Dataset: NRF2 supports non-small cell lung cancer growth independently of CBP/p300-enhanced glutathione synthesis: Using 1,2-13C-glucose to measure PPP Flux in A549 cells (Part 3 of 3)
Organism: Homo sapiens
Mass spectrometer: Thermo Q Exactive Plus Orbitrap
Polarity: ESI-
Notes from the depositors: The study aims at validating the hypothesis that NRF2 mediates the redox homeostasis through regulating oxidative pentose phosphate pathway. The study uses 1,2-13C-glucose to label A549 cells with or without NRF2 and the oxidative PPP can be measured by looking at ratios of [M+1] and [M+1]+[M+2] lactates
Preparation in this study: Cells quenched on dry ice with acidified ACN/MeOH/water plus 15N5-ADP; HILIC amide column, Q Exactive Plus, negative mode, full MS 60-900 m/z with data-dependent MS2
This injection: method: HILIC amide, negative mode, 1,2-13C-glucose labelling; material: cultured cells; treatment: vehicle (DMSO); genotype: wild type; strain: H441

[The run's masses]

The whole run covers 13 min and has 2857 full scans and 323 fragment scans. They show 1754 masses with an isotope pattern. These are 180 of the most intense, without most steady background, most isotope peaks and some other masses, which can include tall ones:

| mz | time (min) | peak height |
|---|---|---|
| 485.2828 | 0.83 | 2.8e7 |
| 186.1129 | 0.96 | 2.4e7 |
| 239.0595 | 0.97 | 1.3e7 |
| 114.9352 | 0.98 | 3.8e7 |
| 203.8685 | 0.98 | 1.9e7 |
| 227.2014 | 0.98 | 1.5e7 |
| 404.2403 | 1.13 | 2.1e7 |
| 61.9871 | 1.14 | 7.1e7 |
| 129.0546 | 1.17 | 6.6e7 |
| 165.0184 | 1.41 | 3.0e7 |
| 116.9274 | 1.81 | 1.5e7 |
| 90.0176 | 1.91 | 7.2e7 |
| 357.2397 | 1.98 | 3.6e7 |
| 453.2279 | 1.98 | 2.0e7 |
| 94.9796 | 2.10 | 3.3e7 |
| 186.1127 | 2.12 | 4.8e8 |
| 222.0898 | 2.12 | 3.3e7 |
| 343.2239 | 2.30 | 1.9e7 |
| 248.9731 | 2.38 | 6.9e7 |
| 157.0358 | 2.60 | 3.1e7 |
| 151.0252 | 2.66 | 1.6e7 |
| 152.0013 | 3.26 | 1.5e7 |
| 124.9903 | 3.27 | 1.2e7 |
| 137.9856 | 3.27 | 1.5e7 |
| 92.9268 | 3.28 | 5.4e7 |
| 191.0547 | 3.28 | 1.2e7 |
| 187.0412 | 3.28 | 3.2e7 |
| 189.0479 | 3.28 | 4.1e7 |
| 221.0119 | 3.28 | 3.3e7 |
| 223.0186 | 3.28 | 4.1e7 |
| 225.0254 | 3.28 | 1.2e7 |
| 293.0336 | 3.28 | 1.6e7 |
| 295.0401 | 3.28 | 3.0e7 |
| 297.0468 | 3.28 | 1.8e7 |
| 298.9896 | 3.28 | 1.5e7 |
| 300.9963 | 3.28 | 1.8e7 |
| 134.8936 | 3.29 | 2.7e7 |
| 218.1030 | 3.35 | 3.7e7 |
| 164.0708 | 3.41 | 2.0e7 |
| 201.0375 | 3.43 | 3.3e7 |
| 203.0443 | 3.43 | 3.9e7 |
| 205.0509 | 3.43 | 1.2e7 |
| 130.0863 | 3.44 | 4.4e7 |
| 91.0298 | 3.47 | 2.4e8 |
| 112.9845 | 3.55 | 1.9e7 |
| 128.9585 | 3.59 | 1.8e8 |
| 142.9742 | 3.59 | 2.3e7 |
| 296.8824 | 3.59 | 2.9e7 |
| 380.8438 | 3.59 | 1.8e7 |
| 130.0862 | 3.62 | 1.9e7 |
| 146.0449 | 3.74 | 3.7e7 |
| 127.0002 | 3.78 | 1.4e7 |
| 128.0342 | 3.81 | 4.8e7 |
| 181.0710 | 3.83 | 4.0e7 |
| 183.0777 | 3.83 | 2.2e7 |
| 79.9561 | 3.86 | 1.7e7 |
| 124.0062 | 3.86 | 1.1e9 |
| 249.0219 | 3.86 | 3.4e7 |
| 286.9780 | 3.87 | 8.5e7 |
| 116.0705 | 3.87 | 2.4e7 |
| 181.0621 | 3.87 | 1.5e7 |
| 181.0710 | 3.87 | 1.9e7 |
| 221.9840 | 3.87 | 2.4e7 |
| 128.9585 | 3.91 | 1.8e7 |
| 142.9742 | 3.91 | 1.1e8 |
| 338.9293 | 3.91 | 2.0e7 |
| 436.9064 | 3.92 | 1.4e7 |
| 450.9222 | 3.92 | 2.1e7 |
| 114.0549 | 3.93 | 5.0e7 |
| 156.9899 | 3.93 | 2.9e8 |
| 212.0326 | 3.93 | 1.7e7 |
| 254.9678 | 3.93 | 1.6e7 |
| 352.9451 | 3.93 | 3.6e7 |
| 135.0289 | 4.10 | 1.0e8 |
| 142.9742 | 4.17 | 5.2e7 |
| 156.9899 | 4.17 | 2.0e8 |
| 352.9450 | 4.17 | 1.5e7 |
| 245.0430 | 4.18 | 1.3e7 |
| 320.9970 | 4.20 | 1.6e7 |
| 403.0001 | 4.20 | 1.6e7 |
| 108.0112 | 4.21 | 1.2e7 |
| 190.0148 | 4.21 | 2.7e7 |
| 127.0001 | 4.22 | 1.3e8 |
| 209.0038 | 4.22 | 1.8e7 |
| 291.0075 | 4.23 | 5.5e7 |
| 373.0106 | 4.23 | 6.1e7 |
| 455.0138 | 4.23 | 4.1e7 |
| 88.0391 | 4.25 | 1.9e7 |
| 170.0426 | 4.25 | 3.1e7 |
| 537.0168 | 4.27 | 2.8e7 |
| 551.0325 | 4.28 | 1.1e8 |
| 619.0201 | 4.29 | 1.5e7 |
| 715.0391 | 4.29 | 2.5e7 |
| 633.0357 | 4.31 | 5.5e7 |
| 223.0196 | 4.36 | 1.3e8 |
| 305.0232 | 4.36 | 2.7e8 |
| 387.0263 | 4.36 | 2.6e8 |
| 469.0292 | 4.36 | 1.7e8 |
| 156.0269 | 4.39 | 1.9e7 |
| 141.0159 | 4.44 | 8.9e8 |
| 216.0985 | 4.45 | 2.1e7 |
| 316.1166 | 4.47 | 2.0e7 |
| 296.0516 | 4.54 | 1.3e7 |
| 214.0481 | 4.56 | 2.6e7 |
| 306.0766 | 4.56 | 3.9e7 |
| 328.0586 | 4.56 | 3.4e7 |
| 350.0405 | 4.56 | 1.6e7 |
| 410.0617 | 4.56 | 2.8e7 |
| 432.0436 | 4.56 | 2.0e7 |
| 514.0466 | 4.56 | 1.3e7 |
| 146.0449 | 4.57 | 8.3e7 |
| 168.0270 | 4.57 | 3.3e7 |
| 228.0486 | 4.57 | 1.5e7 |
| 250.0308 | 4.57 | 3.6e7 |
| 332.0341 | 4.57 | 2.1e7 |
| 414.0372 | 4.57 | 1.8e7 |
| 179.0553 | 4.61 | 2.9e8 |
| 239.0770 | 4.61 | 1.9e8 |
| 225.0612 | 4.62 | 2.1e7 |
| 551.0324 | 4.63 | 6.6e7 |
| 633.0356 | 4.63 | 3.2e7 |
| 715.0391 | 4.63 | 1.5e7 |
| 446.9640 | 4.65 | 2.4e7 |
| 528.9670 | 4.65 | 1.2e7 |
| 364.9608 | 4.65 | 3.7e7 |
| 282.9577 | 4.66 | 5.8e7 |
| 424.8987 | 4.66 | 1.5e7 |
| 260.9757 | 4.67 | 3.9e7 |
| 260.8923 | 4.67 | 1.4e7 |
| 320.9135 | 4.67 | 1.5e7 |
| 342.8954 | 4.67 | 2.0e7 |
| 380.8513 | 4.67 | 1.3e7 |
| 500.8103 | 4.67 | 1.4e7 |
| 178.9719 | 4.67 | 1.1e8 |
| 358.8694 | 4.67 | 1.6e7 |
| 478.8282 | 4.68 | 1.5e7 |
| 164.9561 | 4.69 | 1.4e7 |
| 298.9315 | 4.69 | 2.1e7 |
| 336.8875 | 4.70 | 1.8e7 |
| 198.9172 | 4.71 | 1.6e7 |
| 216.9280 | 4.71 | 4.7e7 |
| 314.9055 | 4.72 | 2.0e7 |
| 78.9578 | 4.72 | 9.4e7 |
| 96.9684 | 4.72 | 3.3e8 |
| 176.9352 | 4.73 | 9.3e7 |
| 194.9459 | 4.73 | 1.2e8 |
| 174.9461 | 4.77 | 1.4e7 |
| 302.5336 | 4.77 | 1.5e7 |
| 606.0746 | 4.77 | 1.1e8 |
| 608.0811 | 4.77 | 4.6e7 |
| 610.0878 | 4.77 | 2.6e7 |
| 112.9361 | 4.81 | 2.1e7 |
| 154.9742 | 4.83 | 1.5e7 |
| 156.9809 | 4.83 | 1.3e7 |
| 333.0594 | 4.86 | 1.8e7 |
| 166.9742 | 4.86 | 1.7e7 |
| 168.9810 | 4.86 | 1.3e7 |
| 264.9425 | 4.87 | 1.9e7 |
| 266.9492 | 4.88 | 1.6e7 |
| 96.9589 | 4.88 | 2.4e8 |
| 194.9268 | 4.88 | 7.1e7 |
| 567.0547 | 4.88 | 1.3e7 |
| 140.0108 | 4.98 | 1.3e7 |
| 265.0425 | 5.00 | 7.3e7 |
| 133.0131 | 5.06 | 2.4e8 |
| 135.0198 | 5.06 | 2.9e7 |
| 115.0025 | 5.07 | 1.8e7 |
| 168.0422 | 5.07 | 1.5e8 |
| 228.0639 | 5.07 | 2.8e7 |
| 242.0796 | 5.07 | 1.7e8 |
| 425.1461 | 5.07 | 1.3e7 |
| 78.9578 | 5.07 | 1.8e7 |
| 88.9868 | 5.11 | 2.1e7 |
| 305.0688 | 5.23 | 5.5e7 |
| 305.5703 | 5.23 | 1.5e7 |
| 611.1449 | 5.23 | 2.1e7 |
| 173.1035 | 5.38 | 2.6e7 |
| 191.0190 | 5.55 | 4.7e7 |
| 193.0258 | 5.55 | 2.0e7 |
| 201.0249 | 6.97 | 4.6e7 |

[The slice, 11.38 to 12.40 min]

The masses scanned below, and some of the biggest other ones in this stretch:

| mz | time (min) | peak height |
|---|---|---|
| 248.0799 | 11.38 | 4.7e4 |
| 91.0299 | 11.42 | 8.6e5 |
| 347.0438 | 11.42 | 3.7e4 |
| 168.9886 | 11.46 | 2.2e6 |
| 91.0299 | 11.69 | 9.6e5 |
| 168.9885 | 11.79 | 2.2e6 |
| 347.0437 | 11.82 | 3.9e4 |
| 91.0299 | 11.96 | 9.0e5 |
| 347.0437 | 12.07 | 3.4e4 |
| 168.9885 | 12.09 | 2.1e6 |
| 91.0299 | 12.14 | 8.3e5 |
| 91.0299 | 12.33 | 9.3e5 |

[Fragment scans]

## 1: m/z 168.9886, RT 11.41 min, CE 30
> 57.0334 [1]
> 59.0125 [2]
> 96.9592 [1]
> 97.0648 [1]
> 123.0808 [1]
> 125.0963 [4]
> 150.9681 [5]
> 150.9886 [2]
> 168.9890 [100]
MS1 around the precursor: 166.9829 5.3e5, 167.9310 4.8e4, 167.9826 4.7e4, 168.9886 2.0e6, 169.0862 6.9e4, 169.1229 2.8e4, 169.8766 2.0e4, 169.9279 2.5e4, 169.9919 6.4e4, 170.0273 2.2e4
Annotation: Reads as inorganic or metal-containing ion. A better scan would help confirm this. Estimated probability 0.78.

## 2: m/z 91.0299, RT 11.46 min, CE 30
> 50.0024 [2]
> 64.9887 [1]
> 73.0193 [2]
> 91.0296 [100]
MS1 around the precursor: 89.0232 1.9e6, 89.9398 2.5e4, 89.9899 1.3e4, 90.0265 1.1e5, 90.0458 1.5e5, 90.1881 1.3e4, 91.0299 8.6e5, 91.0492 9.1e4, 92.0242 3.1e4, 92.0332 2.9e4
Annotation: The ion is C5H3N2-. A better scan would help confirm this.

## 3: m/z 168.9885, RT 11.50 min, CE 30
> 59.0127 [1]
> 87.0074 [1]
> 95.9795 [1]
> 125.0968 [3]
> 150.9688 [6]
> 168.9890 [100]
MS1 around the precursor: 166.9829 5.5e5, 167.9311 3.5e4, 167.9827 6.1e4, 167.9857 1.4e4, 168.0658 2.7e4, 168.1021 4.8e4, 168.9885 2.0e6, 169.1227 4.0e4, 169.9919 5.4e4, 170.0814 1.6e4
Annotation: Reads as inorganic or metal-containing ion. A better scan would help confirm this. Estimated probability 0.78.

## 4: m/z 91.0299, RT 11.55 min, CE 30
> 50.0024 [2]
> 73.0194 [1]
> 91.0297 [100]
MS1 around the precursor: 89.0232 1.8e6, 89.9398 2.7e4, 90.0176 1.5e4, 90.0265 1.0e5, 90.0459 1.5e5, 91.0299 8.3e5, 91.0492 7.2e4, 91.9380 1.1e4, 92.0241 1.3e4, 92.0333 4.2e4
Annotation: Likely formula C5H4N2 ([M-H]-, ion C5H3N2-). A better scan would help confirm this. Estimated probability 0.92.
Peaks:
- 50.0024: C3N- (C2H3N lost)
- 91.0297: precursor
Candidates for C5H4N2 [M-H]-, with the chance of each:
- Pyrrole-2-carbonitrile, N#Cc1ccc[nH]1 0.31
- 1H-pyrrole-3-carbonitrile, N#Cc1cc[nH]c1 0.05
- pent-2-enedinitrile, N#CC=CCC#N 0.03
- other 0.61

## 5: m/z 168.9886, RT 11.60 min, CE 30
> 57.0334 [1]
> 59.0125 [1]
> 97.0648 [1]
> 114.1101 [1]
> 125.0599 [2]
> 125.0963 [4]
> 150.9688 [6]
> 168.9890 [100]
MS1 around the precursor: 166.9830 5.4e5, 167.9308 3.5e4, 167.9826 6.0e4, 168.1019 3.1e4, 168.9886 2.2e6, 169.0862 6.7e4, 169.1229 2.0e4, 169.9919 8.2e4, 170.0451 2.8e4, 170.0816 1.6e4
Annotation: Reads as inorganic or metal-containing ion. A better scan would help confirm this. Estimated probability 0.78.

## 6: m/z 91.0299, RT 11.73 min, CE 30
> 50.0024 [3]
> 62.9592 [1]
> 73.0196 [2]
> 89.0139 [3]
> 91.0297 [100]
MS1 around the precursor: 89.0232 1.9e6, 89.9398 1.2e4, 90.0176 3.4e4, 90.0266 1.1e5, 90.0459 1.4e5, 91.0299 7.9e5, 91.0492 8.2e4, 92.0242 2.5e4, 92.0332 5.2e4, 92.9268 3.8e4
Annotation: Tentative composition C5H3N2-. A better scan would help confirm this.

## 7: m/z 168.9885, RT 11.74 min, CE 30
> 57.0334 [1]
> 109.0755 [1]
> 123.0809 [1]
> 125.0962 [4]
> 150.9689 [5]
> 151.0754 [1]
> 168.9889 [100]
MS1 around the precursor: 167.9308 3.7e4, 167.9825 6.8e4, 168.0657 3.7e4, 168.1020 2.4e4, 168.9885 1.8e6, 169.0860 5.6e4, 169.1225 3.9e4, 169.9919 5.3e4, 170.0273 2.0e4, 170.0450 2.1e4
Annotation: Reads as inorganic or metal-containing ion. A better scan would help confirm this. Estimated probability 0.78.

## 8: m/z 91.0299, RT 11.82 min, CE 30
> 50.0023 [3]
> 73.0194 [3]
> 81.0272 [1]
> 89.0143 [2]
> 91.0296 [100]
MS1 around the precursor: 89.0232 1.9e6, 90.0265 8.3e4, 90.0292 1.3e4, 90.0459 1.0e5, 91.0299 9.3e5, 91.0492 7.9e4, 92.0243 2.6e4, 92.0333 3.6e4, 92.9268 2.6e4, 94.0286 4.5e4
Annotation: Tentative composition C5H3N2-. A better scan would help confirm this.

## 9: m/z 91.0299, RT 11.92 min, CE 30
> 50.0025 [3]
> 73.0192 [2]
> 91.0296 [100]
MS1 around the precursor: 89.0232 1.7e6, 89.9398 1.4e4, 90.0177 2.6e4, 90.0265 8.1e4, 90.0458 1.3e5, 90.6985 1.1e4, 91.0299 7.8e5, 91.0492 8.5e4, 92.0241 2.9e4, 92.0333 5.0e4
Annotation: Likely formula C5H4N2 ([M-H]-, ion C5H3N2-). A better scan would help confirm this. Estimated probability 0.92.
Peaks:
- 50.0025: C3N- (C2H3N lost)
- 91.0296: precursor
Candidates for C5H4N2 [M-H]-, with the chance of each:
- Pyrrole-2-carbonitrile, N#Cc1ccc[nH]1 0.31
- 1H-pyrrole-3-carbonitrile, N#Cc1cc[nH]c1 0.05
- pent-2-enedinitrile, N#CC=CCC#N 0.03
- other 0.61

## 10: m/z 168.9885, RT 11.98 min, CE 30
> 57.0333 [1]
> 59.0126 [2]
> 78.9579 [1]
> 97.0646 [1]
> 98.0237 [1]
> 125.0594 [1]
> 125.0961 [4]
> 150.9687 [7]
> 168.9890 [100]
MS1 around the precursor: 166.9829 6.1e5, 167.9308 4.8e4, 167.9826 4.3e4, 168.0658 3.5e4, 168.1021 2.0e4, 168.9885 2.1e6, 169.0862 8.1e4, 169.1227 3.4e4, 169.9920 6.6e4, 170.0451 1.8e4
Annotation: Reads as inorganic or metal-containing ion. A better scan would help confirm this. Estimated probability 0.78.

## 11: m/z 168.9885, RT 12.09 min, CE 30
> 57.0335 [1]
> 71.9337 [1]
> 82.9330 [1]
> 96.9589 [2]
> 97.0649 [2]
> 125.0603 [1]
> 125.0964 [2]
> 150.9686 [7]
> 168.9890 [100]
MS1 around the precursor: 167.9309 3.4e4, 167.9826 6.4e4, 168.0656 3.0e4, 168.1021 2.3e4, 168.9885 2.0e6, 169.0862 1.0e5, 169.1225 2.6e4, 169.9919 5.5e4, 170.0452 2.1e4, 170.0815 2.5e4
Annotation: Reads as inorganic or metal-containing ion. A better scan would help confirm this. Estimated probability 0.78.

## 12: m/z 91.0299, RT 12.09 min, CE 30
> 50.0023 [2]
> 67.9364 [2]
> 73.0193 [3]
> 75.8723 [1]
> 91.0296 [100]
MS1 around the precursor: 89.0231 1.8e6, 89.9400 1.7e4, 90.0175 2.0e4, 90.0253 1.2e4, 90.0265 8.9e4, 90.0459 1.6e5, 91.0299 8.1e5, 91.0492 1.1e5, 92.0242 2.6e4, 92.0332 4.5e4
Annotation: The ion is C5H3N2-. A better scan would help confirm this.

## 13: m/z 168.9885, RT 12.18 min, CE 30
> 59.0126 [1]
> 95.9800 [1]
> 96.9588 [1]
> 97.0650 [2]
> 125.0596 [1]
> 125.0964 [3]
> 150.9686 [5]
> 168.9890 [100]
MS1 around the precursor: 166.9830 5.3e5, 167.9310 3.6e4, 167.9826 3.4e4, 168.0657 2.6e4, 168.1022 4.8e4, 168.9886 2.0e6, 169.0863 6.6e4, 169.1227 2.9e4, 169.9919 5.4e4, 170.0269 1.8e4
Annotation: Reads as inorganic or metal-containing ion. A better scan would help confirm this. Estimated probability 0.78.

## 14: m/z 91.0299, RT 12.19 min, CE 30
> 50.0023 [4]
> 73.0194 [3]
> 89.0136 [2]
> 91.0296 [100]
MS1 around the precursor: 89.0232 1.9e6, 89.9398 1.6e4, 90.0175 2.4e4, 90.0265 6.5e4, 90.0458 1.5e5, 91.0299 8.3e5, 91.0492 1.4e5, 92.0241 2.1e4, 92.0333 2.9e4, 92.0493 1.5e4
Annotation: Tentative composition C5H3N2-. A better scan would help confirm this.

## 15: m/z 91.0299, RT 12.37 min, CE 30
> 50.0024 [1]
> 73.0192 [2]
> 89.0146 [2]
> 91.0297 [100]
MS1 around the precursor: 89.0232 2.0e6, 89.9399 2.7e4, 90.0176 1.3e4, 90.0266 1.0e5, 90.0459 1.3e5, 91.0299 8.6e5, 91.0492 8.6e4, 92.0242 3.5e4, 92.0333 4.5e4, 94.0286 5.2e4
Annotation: Tentative composition C5H3N2-. A better scan would help confirm this.

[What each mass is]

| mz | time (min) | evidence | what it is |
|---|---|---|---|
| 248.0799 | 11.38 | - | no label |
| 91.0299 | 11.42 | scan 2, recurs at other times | probably C5H3N2- (perhaps background, or a peak's tail) |
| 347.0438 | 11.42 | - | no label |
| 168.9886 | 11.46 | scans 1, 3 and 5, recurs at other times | probably an inorganic or metal-containing ion (perhaps background, or a peak's tail) |
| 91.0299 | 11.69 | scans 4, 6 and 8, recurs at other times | probably C5H4N2 [M-H]- (perhaps background, or a peak's tail) |
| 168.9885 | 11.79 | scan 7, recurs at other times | probably an inorganic or metal-containing ion (perhaps background, or a peak's tail) |
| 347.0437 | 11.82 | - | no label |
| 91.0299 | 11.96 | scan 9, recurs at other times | probably C5H4N2 [M-H]- (perhaps background, or a peak's tail) |
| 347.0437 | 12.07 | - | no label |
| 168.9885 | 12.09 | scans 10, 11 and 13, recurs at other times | probably an inorganic or metal-containing ion (perhaps background, or a peak's tail) |
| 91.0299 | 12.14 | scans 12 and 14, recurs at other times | probably C5H3N2- (perhaps background, or a peak's tail) |
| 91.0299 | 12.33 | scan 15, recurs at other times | tentatively C5H3N2- (perhaps background, or a peak's tail) |